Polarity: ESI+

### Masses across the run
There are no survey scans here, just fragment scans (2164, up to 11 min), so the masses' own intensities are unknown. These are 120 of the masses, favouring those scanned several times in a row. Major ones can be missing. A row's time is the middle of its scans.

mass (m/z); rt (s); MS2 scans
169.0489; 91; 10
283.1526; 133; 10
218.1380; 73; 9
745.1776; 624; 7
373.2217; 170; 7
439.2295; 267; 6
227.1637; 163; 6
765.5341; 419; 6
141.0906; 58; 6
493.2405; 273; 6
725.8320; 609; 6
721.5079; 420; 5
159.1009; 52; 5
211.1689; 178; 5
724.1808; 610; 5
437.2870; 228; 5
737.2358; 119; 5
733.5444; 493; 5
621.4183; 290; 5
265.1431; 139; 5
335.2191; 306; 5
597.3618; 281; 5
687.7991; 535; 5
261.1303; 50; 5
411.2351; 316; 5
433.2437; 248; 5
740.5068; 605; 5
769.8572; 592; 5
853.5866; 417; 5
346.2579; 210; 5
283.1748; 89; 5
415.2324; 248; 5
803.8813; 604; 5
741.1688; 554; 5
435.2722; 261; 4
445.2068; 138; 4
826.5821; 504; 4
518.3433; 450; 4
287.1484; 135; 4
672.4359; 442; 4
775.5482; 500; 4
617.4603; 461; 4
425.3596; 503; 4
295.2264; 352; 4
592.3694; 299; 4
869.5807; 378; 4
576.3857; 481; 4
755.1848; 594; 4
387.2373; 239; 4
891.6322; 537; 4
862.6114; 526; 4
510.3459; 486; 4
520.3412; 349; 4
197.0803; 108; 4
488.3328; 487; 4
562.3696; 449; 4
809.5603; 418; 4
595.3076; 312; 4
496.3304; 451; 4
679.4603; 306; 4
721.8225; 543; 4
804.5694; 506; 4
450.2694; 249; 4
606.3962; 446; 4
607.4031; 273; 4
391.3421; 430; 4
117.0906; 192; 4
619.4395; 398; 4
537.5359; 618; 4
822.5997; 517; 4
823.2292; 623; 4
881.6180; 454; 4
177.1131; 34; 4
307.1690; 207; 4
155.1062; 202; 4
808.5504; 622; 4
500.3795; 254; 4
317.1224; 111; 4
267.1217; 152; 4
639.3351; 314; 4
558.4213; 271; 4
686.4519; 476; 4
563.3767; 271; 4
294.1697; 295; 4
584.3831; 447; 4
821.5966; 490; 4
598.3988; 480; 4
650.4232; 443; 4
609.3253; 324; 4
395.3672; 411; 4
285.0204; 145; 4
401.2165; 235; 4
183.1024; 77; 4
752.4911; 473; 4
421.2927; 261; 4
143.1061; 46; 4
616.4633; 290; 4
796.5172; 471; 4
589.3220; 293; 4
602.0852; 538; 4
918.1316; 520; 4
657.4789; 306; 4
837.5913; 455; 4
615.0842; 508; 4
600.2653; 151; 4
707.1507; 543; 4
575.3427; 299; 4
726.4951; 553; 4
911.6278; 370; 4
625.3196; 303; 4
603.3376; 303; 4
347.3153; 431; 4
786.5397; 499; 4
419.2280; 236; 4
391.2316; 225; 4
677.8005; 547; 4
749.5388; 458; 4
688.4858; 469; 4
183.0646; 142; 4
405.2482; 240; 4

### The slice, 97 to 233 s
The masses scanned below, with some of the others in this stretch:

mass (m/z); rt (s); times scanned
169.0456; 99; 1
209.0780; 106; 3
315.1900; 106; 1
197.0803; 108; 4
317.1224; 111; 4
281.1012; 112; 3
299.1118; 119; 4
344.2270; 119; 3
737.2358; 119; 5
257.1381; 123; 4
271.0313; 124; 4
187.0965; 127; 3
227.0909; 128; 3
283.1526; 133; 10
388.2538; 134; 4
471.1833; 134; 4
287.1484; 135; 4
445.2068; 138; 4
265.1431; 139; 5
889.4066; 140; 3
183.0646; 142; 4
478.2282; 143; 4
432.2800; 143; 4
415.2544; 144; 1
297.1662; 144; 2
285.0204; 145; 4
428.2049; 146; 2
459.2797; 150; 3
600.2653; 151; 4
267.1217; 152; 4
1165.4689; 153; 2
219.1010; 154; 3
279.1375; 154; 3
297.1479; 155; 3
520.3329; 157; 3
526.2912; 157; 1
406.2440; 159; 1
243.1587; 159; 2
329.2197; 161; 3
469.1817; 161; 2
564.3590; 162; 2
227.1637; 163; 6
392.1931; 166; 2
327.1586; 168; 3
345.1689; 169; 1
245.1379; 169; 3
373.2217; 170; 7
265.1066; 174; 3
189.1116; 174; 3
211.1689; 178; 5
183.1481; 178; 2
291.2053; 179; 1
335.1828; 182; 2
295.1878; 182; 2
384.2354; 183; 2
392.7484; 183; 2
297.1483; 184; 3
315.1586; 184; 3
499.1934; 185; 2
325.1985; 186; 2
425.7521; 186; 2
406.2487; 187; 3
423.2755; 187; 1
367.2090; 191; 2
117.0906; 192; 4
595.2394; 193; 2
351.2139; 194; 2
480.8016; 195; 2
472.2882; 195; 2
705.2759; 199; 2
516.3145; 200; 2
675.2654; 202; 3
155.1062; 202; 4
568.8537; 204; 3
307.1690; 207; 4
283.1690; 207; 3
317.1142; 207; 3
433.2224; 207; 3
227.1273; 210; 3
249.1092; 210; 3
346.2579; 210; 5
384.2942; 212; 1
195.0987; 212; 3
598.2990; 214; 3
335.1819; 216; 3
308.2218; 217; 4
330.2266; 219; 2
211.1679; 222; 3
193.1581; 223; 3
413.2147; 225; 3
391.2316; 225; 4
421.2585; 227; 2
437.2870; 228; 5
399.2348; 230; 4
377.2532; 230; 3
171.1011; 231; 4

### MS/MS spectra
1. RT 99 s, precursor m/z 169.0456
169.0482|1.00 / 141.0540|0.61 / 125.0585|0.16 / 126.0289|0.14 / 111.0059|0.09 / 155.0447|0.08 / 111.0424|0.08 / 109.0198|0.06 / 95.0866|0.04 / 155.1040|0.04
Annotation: Not annotated.

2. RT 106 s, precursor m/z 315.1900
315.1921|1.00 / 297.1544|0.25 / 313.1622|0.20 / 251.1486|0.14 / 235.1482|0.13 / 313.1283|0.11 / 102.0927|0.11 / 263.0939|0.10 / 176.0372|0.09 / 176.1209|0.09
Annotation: No annotation.

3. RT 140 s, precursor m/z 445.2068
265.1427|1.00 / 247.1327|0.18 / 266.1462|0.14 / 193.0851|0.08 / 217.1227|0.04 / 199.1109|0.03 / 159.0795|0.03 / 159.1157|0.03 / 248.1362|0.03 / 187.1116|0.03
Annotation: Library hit: CC(C=CC1(O)C2(C)COC1(C)CC(OC1OC(CO)C(O)C(O)C1O)C2)=CC(=O)O; C21H32O10; [M+H]+. Stereochemistry is not determined. (Prenol lipids).
Peaks: 265.1427 = C15H21O4+; 247.1327 = C15H19O3+; 199.1109 = C14H15O+; 193.0851 = C11H13O3+; 187.1116 = C13H15O+

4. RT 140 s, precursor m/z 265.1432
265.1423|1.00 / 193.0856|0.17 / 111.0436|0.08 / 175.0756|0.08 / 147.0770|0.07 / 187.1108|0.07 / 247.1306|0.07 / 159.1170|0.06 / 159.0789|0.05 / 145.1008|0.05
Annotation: The ion is C15H21O4+. (p = 1.00).
Peaks: 265.1423 = C15H21O4+ precursor; 193.0856 = C11H13O3+ (loss of C4H8O); 187.1108 = C13H15O+ (loss of C2H6O3); 175.0756 = C11H11O2+ (loss of C4H10O2); 159.1170 = C12H15+; 145.1008 = C11H13+; 111.0436 = C6H7O2+

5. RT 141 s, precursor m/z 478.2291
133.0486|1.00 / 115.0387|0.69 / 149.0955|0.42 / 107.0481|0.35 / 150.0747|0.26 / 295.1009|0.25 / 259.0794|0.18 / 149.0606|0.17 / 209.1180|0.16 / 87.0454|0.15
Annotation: The ion is C21H36NO11+. (p = 1.00). Class: Fatty Acyls.
Peaks: 295.1009 = C11H19O9+; 259.0794 = C11H15O7+; 150.0747 = C5H12NO4+; 149.0955 = C10H13O+; 133.0486 = C5H9O4+; 115.0387 = C5H7O3+; 107.0481 = C7H7O+

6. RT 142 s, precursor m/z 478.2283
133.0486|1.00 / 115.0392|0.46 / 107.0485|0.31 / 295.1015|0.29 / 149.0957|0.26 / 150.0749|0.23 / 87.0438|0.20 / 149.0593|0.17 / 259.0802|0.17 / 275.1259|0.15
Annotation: The ion is C21H36NO11+. (p = 1.00). Class: Fatty Acyls.
Peaks: 295.1015 = C11H19O9+; 259.0802 = C11H15O7+; 150.0749 = C5H12NO4+; 149.0957 = C10H13O+; 149.0593 = C9H9O2+; 133.0486 = C5H9O4+; 115.0392 = C5H7O3+; 107.0485 = C7H7O+; 87.0438 = C4H7O2+

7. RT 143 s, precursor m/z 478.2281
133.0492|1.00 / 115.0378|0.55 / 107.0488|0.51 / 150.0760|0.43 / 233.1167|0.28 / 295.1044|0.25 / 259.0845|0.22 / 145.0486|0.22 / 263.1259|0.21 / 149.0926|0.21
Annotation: The ion is C21H36NO11+. (p = 1.00). Class: Fatty Acyls.
Peaks: 233.1167 = C14H17O3+; 150.0760 = C5H12NO4+; 145.0486 = C6H9O4+; 133.0492 = C5H9O4+; 115.0378 = C5H7O3+; 107.0488 = C7H7O+

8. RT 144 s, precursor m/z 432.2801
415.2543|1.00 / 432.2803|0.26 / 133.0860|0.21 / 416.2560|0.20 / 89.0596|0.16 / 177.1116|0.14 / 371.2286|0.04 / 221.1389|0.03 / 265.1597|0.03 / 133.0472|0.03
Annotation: The ion is C18H42NO10+. Another ion of the same compound would help confirm this. (p = 0.93).
Peaks: 432.2803 = C18H42NO10+ precursor; 415.2543 = C18H39O10+ (loss of NH3); 177.1116 = C8H17O4+; 133.0860 = C6H13O3+; 89.0596 = C4H9O2+

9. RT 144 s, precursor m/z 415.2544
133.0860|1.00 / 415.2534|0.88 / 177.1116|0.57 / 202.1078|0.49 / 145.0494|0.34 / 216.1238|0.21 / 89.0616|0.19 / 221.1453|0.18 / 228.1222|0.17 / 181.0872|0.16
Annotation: Likely Nonaethylene glycol, OCCOCCOCCOCCOCCOCCOCCOCCOCCO (C18H38O10, [M+H]+).

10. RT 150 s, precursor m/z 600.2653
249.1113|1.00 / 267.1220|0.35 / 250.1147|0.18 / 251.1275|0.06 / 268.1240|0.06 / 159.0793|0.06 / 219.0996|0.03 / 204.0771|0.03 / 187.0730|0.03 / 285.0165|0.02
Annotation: Tentative: Lyoniresinol 9'-glucoside (C28H38O13, [M+NH4]+), COc1cc(C2c3c(cc(OC)c(O)c3OC)CC(CO)C2COC2OC(CO)C(O)C(O)C2O)cc(OC)c1O, or a close isomer. Could also be COc1cc(C2c3cc(OC)c(OC4OC(CO)C(O)C(O)C4O)c(OC)c3CC(CO)C2CO)cc(OC)c1O. Belongs to Lignan glycosides.
Peaks: 267.1220 = C14H19O5+; 251.1275 = C14H19O4+; 249.1113 = C14H17O4+; 159.0793 = C11H11O+

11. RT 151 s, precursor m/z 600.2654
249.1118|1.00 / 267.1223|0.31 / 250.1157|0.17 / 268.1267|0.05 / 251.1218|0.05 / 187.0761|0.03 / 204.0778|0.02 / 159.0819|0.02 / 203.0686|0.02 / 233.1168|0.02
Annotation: [M+NH4]+, C28H38O13, COc1cc(C2c3c(cc(OC)c(O)c3OC)CC(CO)C2COC2OC(CO)C(O)C(O)C2O)cc(OC)c1O, Lyoniresinol 9'-glucoside [level 2] The isomer COc1cc(C2c3cc(OC)c(OC4OC(CO)C(O)C(O)C4O)c(OC)c3CC(CO)C2CO)cc(OC)c1O fits about as well.
Peaks: 267.1223 = C14H19O5+; 249.1118 = C14H17O4+; 233.1168 = C14H17O3+; 203.0686 = C12H11O3+

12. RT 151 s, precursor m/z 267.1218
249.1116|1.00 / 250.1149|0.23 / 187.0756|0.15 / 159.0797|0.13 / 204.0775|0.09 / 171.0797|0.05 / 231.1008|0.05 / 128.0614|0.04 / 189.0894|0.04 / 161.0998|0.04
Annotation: The ion is C14H19O5+. (p = 1.00).
Peaks: 249.1116 = C14H17O4+ (loss of H2O); 231.1008 = C14H15O3+ (loss of 2 H2O); 189.0894 = C12H13O2+ (loss of C2H6O3); 187.0756 = C12H11O2+; 171.0797 = C12H11O+; 159.0797 = C11H11O+

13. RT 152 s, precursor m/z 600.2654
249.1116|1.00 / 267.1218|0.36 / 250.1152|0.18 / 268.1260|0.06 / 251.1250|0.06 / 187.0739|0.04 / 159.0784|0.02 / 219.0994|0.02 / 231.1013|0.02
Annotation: Level 2: Lyoniresinol 9'-glucoside | C28H38O13 | [M+NH4]+ | COc1cc(C2c3c(cc(OC)c(O)c3OC)CC(CO)C2COC2OC(CO)C(O)C(O)C2O)cc(OC)c1O Could also be COc1cc(C2c3cc(OC)c(OC4OC(CO)C(O)C(O)C4O)c(OC)c3CC(CO)C2CO)cc(OC)c1O. Class: Lignans, neolignans and related compounds > Lignan glycosides.
Peaks: 267.1218 = C14H19O5+; 249.1116 = C14H17O4+; 231.1013 = C14H15O3+; 187.0739 = C12H11O2+

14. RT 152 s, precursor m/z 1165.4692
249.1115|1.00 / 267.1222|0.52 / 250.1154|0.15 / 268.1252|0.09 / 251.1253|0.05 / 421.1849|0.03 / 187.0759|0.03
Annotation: Comes out with scan 11, and the two masses fit one molecule, C28H38O13, as [M+NH4]+ there and [2M+H]+ here. That would make the ion C56H77O26+.
Peaks: 267.1222 = C14H19O5+; 249.1115 = C14H17O4+

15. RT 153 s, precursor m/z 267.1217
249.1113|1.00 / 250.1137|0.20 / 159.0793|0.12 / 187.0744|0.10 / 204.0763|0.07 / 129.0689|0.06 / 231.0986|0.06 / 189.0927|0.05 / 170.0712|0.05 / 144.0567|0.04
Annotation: Likely formula C14H18O5 ([M+H]+, ion C14H19O5+). (p = 0.92).
Peaks: 249.1113 = C14H17O4+ (loss of H2O); 187.0744 = C12H11O2+; 159.0793 = C11H11O+; 129.0689 = C10H9+

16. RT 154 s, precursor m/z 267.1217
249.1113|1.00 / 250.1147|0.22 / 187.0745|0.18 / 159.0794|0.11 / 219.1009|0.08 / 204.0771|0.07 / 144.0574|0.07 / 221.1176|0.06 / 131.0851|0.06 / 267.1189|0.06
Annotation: Likely formula C14H18O5 ([M+H]+, ion C14H19O5+). (p = 0.92).
Peaks: 267.1189 = C14H19O5+ precursor; 249.1113 = C14H17O4+ (loss of H2O); 219.1009 = C13H15O3+ (loss of CH4O2); 187.0745 = C12H11O2+; 159.0794 = C11H11O+; 131.0851 = C10H11+

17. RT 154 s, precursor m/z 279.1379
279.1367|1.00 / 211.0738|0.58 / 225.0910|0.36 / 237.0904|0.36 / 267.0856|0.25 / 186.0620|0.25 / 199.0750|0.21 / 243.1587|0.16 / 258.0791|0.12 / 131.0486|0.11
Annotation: The ion is C19H19O2+. (p = 0.91).
Peaks: 279.1367 = C19H19O2+ precursor; 237.0904 = C16H13O2+ (loss of C3H6); 225.0910 = C15H13O2+ (loss of C4H6); 211.0738 = C14H11O2+ (loss of C5H8); 199.0750 = C13H11O2+ (loss of C6H8); 131.0486 = C9H7O+

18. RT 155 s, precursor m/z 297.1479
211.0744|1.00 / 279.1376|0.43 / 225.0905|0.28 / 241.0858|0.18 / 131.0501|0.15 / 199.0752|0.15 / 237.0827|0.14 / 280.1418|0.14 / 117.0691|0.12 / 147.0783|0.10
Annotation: The ion is C19H21O3+. (p = 0.96).
Peaks: 279.1376 = C19H19O2+ (loss of H2O); 241.0858 = C15H13O3+ (loss of C4H8); 225.0905 = C15H13O2+ (loss of C4H8O); 211.0744 = C14H11O2+ (loss of C5H10O); 199.0752 = C13H11O2+ (loss of C6H10O); 117.0691 = C9H9+

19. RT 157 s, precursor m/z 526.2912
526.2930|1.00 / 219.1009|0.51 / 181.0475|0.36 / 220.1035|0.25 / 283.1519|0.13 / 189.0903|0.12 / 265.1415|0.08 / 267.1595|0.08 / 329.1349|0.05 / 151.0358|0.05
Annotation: Unassigned.

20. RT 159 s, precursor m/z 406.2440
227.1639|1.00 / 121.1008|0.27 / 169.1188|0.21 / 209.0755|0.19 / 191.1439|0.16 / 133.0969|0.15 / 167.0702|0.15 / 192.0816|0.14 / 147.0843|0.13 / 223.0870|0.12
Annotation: Best ion formula, uncertain: C19H36NO8+. (p = 0.59).
Peaks: 227.1639 = C13H23O3+; 167.0702 = C9H11O3+; 121.1008 = C9H13+
Ranked candidates for C19H32O8 [M+NH4]+: 9,13-Dihydroxy-4-megastigmen-3-one 9-glucoside, CC(CCC1C(CO)=CC(=O)CC1(C)C)OC1OC(CO)C(O)C(O)C1O 6%; CC1=CC(=O)CC(C)(C)C1C(O)CC(C)OC1OC(CO)C(O)C(O)C1O 5%; other 89%

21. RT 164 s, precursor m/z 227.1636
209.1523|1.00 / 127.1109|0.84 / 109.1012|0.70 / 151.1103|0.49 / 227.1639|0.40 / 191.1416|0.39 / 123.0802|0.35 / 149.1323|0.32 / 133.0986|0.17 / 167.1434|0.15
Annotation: Likely formula C13H22O3 ([M+H]+, ion C13H23O3+). (p = 0.88).
Peaks: 227.1639 = C13H23O3+ precursor; 209.1523 = C13H21O2+ (loss of H2O); 191.1416 = C13H19O+ (loss of 2 H2O); 167.1434 = C11H19O+ (loss of C2H4O2); 151.1103 = C10H15O+ (loss of C3H8O2); 149.1323 = C11H17+ (loss of C2H6O3); 127.1109 = C8H15O+; 123.0802 = C8H11O+; 109.1012 = C8H13+
Ranked candidates for C13H22O3 [M+H]+: 6,6-dimethyl-2,5,10-undecanetrione, CC(=O)CCCC(C)(C)C(=O)CCC(C)=O 19%; other 81%

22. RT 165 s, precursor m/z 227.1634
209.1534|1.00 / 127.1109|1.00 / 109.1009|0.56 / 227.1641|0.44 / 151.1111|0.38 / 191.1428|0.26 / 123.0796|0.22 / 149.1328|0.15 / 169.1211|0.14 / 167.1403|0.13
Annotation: Likely formula C13H22O3 ([M+H]+, ion C13H23O3+). (p = 0.89).
Peaks: 227.1641 = C13H23O3+ precursor; 209.1534 = C13H21O2+ (loss of H2O); 191.1428 = C13H19O+ (loss of 2 H2O); 169.1211 = C10H17O2+ (loss of C3H6O); 151.1111 = C10H15O+ (loss of C3H8O2); 149.1328 = C11H17+ (loss of C2H6O3); 127.1109 = C8H15O+; 123.0796 = C8H11O+; 109.1009 = C8H13+
Ranked candidates for C13H22O3 [M+H]+: 6,6-dimethyl-2,5,10-undecanetrione, CC(=O)CCCC(C)(C)C(=O)CCC(C)=O 19%; other 81%

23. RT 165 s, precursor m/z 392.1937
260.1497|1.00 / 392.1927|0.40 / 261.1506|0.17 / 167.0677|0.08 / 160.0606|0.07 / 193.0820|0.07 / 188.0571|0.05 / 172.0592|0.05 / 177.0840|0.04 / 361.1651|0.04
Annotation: Likely formula C18H25N5O5 ([M+H]+, ion C18H26N5O5+). (p = 0.93). Class: Purine nucleosides.
Peaks: 392.1927 = C18H26N5O5+ precursor; 260.1497 = C13H18N5O+; 193.0820 = C6H13N2O5+; 172.0592 = C7H10NO4+
Ranked candidates for C18H25N5O5 [M+H]+: CCCCCC(O)c1cnc2c3ncn(C4OC(CO)C(O)C4O)c3ncn12 (in silico) 19%; CCCCCC(O)C#Cc1nc(N)c2ncn(C3OC(CO)C(O)C3O)c2n1 12%; other 69%

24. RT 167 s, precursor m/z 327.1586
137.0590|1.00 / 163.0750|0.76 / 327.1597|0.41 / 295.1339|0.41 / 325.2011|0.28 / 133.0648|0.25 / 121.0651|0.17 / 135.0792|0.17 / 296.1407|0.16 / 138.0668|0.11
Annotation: The ion is C20H23O4+. (p = 1.00).
Peaks: 327.1597 = C20H23O4+ precursor; 296.1407 = C19H20O3+•; 163.0750 = C10H11O2+; 138.0668 = C8H10O2+•; 137.0590 = C8H9O2+; 135.0792 = C9H11O+; 133.0648 = C9H9O+; 121.0651 = C8H9O+

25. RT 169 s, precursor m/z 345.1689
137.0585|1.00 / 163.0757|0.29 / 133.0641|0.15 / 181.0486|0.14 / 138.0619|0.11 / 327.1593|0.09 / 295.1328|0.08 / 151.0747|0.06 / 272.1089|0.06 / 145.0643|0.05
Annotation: Tentatively Secoisolariciresinol, COc1cc(CC(CO)C(CO)Cc2ccc(O)c(OC)c2)ccc1O (C20H26O6, [M+H-H2O]+). (p = 0.59). Class: Dibenzylbutane lignans.
Peaks: 327.1593 = C20H23O4+ (loss of H2O); 295.1328 = C19H19O3+; 181.0486 = C9H9O4+; 163.0757 = C10H11O2+; 151.0747 = C9H11O2+; 145.0643 = C10H9O+; 137.0585 = C8H9O2+; 133.0641 = C9H9O+
Ranked candidates: Secoisolariciresinol, COc1cc(CC(CO)C(CO)Cc2ccc(O)c(OC)c2)ccc1O as [M+H-H2O]+ 59%; 3,4-Divanillyltetrahydrofuran, COc1cc(CC2COCC2Cc2ccc(O)c(OC)c2)ccc1O as [M+H]+ 20%; other 21%

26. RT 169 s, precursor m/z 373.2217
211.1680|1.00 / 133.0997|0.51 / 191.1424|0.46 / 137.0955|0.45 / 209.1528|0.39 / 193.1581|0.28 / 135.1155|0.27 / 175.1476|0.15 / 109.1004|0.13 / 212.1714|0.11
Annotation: Likely formula C19H32O7 ([M+H]+, ion C19H33O7+). (p = 1.00).
Peaks: 211.1680 = C13H23O2+; 209.1528 = C13H21O2+; 193.1581 = C13H21O+; 191.1424 = C13H19O+; 175.1476 = C13H19+; 137.0955 = C9H13O+; 135.1155 = C10H15+; 109.1004 = C8H13+

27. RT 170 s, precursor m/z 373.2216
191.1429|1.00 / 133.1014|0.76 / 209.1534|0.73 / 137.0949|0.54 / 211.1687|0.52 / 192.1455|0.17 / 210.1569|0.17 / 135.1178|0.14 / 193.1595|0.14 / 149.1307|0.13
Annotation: Likely formula C19H32O7 ([M+H]+, ion C19H33O7+). (p = 0.99).
Peaks: 211.1687 = C13H23O2+; 209.1534 = C13H21O2+; 191.1429 = C13H19O+; 137.0949 = C9H13O+; 133.1014 = C10H13+

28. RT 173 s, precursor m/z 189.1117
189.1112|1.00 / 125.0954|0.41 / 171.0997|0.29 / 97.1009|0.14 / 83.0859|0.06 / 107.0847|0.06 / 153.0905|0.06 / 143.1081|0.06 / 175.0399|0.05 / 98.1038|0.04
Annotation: Neutral formula C9H16O4 ([M+H]+); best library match Azelaic acid, SMILES C(CCCC(=O)O)CCCC(=O)O. In shorthand, FA 9:1;O2. (Lipids and lipid-like molecules > Fatty Acyls).
Peaks: 189.1112 = C9H17O4+ precursor; 153.0905 = C9H13O2+ (loss of 2 H2O); 125.0954 = C8H13O+ (loss of CH2O2 + H2O); 107.0847 = C8H11+; 97.1009 = C7H13+ (loss of C2H4O4); 83.0859 = C6H11+

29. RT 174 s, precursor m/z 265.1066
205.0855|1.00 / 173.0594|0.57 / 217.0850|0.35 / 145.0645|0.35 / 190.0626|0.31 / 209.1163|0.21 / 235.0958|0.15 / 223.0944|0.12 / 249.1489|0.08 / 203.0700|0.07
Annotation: The ion is C14H17O5+. (p = 1.00).
Peaks: 235.0958 = C13H15O4+ (loss of CH2O); 217.0850 = C13H13O3+ (loss of CH4O2); 209.1163 = C12H17O3+ (loss of C2O2); 205.0855 = C12H13O3+ (loss of C2H4O2); 203.0700 = C12H11O3+ (loss of C2H6O2); 190.0626 = C11H10O3+•; 173.0594 = C11H9O2+ (loss of C3H8O3); 145.0645 = C10H9O+

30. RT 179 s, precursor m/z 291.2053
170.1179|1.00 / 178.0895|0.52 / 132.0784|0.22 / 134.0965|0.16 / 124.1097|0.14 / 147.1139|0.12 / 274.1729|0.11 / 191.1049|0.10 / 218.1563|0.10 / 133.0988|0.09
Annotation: Best ion formula, uncertain: C17H27N2O2+. This scan alone may not settle the call.

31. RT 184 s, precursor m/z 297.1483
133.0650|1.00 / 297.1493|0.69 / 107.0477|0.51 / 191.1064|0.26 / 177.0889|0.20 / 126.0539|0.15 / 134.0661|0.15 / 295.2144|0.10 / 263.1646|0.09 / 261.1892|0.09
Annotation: The ion is C19H21O3+. (p = 0.99).
Peaks: 297.1493 = C19H21O3+ precursor; 191.1064 = C12H15O2+; 133.0650 = C9H9O+

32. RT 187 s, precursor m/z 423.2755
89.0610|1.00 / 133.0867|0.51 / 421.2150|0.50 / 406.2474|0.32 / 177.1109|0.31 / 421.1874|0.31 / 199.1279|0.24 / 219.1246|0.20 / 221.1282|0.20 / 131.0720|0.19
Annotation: Precursor loses NH3 to 406.2474.

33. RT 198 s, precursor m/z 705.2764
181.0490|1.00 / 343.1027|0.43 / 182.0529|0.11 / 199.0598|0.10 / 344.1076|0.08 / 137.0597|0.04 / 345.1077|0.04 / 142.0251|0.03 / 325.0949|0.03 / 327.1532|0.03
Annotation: The ion is C35H45O15+. (p = 1.00). Class: Lignan glycosides.
Peaks: 343.1027 = C15H19O9+; 199.0598 = C9H11O5+; 181.0490 = C9H9O4+

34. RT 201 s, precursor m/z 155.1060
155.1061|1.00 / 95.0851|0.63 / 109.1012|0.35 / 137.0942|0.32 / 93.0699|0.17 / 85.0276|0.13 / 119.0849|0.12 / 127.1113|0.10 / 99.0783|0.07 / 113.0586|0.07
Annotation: Likely formula C9H14O2 ([M+H]+, ion C9H15O2+). (p = 0.91).
Peaks: 155.1061 = C9H15O2+ precursor; 127.1113 = C8H15O+ (loss of CO); 119.0849 = C9H11+ (loss of 2 H2O); 113.0586 = C6H9O2+ (loss of C3H6); 109.1012 = C8H13+ (loss of CH2O2); 95.0851 = C7H11+ (loss of C2H4O2); 93.0699 = C7H9+ (loss of C2H6O2); 85.0276 = C4H5O2+ (loss of C5H10)
Ranked candidates for C9H14O2 [M+H]+: 5-pent-1-enyloxolan-2-one, CCCC=CC1CCC(=O)O1 14%; 5-(3-methylbut-1-enyl)oxolan-2-one, CC(C)C=CC1CCC(=O)O1 4%; other 82%

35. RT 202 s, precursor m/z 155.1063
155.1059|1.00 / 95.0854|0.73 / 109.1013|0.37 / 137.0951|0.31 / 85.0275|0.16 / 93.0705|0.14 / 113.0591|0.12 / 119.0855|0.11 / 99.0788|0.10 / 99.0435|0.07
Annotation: The ion is C9H15O2+. (p = 1.00).
Peaks: 155.1059 = C9H15O2+ precursor; 137.0951 = C9H13O+ (loss of H2O); 119.0855 = C9H11+ (loss of 2 H2O); 113.0591 = C6H9O2+ (loss of C3H6); 109.1013 = C8H13+ (loss of CH2O2); 99.0435 = C5H7O2+ (loss of C4H8); 95.0854 = C7H11+ (loss of C2H4O2); 93.0705 = C7H9+ (loss of C2H6O2); 85.0275 = C4H5O2+ (loss of C5H10)

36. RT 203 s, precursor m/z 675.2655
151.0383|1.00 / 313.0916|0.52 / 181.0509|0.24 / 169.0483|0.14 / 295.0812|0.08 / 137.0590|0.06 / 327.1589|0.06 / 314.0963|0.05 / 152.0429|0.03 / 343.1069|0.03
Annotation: The ion is C34H43O14+. (p = 0.99). Class: Lignan glycosides.
Peaks: 327.1589 = C20H23O4+; 313.0916 = C14H17O8+; 295.0812 = C14H15O7+; 169.0483 = C8H9O4+; 151.0383 = C8H7O3+; 137.0590 = C8H9O2+

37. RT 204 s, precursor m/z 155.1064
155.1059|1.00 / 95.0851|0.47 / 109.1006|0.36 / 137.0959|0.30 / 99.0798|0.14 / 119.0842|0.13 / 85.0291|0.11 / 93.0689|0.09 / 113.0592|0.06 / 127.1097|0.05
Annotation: Likely formula C9H14O2 ([M+H]+, ion C9H15O2+). (p = 0.90).
Peaks: 155.1059 = C9H15O2+ precursor; 137.0959 = C9H13O+ (loss of H2O); 119.0842 = C9H11+ (loss of 2 H2O); 113.0592 = C6H9O2+ (loss of C3H6); 109.1006 = C8H13+ (loss of CH2O2); 99.0798 = C6H11O+ (loss of C3H4O); 95.0851 = C7H11+ (loss of C2H4O2); 93.0689 = C7H9+ (loss of C2H6O2); 85.0291 = C4H5O2+ (loss of C5H10)
Ranked candidates for C9H14O2 [M+H]+: 5-pent-1-enyloxolan-2-one, CCCC=CC1CCC(=O)O1 14%; 5-(3-methylbut-1-enyl)oxolan-2-one, CC(C)C=CC1CCC(=O)O1 4%; other 82%

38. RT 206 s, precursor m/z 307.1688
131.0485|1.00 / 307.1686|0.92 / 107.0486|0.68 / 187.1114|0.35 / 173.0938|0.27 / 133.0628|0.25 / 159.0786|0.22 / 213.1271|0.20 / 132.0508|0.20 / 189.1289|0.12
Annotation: The ion is C21H23O2+. May be an in-source fragment. (p = 0.91).
Peaks: 213.1271 = C15H17O+ (loss of C6H6O); 187.1114 = C13H15O+; 131.0485 = C9H7O+; 107.0486 = C7H7O+

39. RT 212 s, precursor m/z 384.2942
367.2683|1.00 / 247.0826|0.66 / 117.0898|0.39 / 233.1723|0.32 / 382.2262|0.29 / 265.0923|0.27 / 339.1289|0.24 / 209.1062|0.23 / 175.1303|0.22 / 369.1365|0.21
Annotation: No annotation.

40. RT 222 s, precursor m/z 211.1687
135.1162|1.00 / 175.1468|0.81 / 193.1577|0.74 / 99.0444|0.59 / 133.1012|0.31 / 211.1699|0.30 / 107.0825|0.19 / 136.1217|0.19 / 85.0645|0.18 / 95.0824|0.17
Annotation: The ion is C13H23O2+. (p = 0.97).
Peaks: 211.1699 = C13H23O2+ precursor; 193.1577 = C13H21O+ (loss of H2O); 175.1468 = C13H19+ (loss of 2 H2O); 135.1162 = C10H15+ (loss of C3H8O2); 133.1012 = C10H13+; 99.0444 = C5H7O2+; 85.0645 = C5H9O+

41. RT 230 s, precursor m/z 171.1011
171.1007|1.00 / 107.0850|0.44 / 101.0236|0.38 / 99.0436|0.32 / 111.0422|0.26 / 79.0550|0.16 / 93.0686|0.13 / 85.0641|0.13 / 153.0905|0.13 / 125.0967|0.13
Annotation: Likely formula C9H14O3 ([M+H]+, ion C9H15O3+). (p = 0.94).
Peaks: 171.1007 = C9H15O3+ precursor; 153.0905 = C9H13O2+ (loss of H2O); 107.0850 = C8H11+ (loss of CH2O2 + H2O); 101.0236 = C4H5O3+ (loss of C5H10); 99.0436 = C5H7O2+ (loss of C4H8O); 93.0686 = C7H9+ (loss of C2H6O3); 85.0641 = C5H9O+ (loss of C4H6O2)

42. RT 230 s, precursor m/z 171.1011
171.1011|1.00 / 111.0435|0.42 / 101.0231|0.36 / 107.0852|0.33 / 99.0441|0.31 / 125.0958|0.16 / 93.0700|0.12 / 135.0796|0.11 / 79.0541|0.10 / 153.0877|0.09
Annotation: The ion is C9H15O3+. (p = 1.00).
Peaks: 171.1011 = C9H15O3+ precursor; 135.0796 = C9H11O+ (loss of 2 H2O); 125.0958 = C8H13O+ (loss of CH2O2); 111.0435 = C6H7O2+ (loss of C3H8O); 107.0852 = C8H11+ (loss of CH2O2 + H2O); 101.0231 = C4H5O3+ (loss of C5H10); 99.0441 = C5H7O2+ (loss of C4H8O); 93.0700 = C7H9+ (loss of C2H6O3); 79.0541 = C6H7+ (loss of C3H8O3)

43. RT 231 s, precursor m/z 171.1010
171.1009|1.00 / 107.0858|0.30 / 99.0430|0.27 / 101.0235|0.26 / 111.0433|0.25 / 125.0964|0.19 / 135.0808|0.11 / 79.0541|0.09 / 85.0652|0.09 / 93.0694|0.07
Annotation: Likely formula C9H14O3 ([M+H]+, ion C9H15O3+). (p = 0.95).
Peaks: 171.1009 = C9H15O3+ precursor; 135.0808 = C9H11O+ (loss of 2 H2O); 125.0964 = C8H13O+ (loss of CH2O2); 111.0433 = C6H7O2+ (loss of C3H8O); 107.0858 = C8H11+ (loss of CH2O2 + H2O); 101.0235 = C4H5O3+ (loss of C5H10); 99.0430 = C5H7O2+ (loss of C4H8O); 93.0694 = C7H9+ (loss of C2H6O3); 85.0652 = C5H9O+ (loss of C4H6O2); 79.0541 = C6H7+ (loss of C3H8O3)

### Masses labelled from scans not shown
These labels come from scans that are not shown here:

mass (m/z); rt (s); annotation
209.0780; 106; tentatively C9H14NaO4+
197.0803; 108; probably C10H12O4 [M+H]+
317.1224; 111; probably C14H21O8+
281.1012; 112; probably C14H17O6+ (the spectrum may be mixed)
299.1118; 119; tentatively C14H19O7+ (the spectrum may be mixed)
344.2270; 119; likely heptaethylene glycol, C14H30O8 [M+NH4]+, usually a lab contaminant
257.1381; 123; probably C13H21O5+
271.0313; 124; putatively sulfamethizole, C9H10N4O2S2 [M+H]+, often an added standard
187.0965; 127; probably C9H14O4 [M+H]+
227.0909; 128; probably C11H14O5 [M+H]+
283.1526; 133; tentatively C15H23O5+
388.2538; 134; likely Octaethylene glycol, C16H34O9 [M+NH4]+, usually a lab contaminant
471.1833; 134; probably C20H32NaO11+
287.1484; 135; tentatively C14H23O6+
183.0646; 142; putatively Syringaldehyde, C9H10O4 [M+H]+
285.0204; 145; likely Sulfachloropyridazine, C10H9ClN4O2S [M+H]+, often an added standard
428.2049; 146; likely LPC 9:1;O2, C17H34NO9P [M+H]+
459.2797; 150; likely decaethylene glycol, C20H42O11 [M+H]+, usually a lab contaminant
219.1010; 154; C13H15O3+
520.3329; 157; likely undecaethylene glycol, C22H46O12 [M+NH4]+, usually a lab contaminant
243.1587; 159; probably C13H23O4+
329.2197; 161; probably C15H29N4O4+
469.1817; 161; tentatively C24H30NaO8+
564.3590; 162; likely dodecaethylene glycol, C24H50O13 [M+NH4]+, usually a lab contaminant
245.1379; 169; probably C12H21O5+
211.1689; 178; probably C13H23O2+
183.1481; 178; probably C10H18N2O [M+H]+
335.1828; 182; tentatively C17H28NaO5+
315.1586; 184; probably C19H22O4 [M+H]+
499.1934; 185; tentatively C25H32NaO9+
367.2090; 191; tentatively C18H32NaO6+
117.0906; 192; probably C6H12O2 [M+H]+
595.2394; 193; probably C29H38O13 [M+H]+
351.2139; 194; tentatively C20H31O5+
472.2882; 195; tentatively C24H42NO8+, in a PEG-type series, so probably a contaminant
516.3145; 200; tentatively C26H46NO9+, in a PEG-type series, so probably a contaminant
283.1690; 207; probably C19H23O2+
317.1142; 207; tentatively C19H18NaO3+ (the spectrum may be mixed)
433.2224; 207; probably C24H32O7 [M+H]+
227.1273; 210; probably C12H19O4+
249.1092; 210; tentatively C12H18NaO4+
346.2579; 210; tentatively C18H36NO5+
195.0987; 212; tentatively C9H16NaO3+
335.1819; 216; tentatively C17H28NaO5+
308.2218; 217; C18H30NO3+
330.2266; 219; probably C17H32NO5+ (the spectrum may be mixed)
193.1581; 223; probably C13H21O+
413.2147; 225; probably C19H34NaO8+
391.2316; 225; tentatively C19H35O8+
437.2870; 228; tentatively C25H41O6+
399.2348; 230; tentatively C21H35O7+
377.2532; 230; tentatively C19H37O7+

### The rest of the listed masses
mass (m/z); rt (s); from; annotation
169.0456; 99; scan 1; unknown
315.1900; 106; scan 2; unknown
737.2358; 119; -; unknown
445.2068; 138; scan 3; putatively CC(C=CC1(O)C2(C)COC1(C)CC(OC1OC(CO)C(O)C(O)C1O)C2)=CC(=O)O or an isomer, C21H32O10 [M+H]+
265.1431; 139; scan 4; C15H21O4+
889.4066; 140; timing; probably [2M+H]+ of the molecule that gives 445.2068 (C21H32O10)
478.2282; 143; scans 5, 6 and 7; C21H36NO11+
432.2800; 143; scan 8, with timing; probably [M+NH4]+ of the molecule that gives 415.2544 (likely Nonaethylene glycol), usually a lab contaminant
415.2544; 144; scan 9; likely Nonaethylene glycol, C18H38O10 [M+H]+, usually a lab contaminant
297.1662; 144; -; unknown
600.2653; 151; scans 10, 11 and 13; putatively Lyoniresinol 9'-glucoside or an isomer, C28H38O13 [M+NH4]+
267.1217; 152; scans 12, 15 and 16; probably C14H18O5 [M+H]+
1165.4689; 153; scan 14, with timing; probably [2M+H]+ of the molecule that gives 600.2653 (putatively Lyoniresinol 9'-glucoside or an isomer)
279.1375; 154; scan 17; C19H19O2+
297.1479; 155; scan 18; C19H21O3+
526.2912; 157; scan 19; unknown
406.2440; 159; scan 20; tentatively C19H36NO8+
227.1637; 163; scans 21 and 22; probably C13H22O3 [M+H]+
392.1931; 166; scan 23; probably C18H25N5O5 [M+H]+
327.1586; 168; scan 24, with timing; probably [M+H-2H2O]+ of the molecule that gives 345.1689 (tentatively Secoisolariciresinol)
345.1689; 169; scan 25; tentatively Secoisolariciresinol, C20H26O6 [M+H-H2O]+
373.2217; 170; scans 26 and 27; probably C19H32O7 [M+H]+
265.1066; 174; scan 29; C14H17O5+
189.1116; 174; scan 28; putatively Azelaic acid, C9H16O4 [M+H]+
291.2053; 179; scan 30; tentatively C17H27N2O2+
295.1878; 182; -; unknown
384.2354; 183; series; probably an ethoxylated polymer, in a series with steps of C2H4O
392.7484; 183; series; probably an ethoxylated polymer, in a series with steps of C2H4O
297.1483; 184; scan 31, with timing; probably [M+H-H2O]+ of the molecule that gives 315.1586 (C19H22O4)
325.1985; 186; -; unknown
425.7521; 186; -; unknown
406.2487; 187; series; probably an ethoxylated polymer, in a series with steps of C2H4O
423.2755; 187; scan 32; unknown
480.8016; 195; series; probably an ethoxylated polymer, in a series with steps of C2H4O
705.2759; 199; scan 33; C35H45O15+
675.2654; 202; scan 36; C34H43O14+
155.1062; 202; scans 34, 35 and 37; probably C9H14O2 [M+H]+
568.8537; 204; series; probably an ethoxylated polymer, in a series with steps of C2H4O
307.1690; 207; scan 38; probably C21H23O2+
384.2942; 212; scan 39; unknown
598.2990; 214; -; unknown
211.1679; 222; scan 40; C13H23O2+
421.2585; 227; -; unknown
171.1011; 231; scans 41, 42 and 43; probably C9H14O3 [M+H]+

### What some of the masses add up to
- At 138 s, 2 masses probably come from one molecule, putatively CC(C=CC1(O)C2(C)COC1(C)CC(OC1OC(CO)C(O)C(O)C1O)C2)=CC(=O)O or an isomer (C21H32O10): 445.2068 [M+H]+ and 889.4066 [2M+H]+.
- At 144 s, 2 masses probably come from one molecule, likely Nonaethylene glycol (C18H38O10), usually a lab contaminant: 415.2544 [M+H]+ and 432.2800 [M+NH4]+.
- At 151 s, 2 masses probably come from one molecule, putatively Lyoniresinol 9'-glucoside or an isomer (C28H38O13): 600.2653 [M+NH4]+ and 1165.4689 [2M+H]+.
- At 169 s, 2 masses probably come from one molecule, tentatively Secoisolariciresinol (C20H26O6): 345.1689 [M+H-H2O]+ and 327.1586 [M+H-2H2O]+.
- At 184 s, 2 masses probably come from one molecule, C19H22O4: 315.1586 [M+H]+ and 297.1483 [M+H-H2O]+.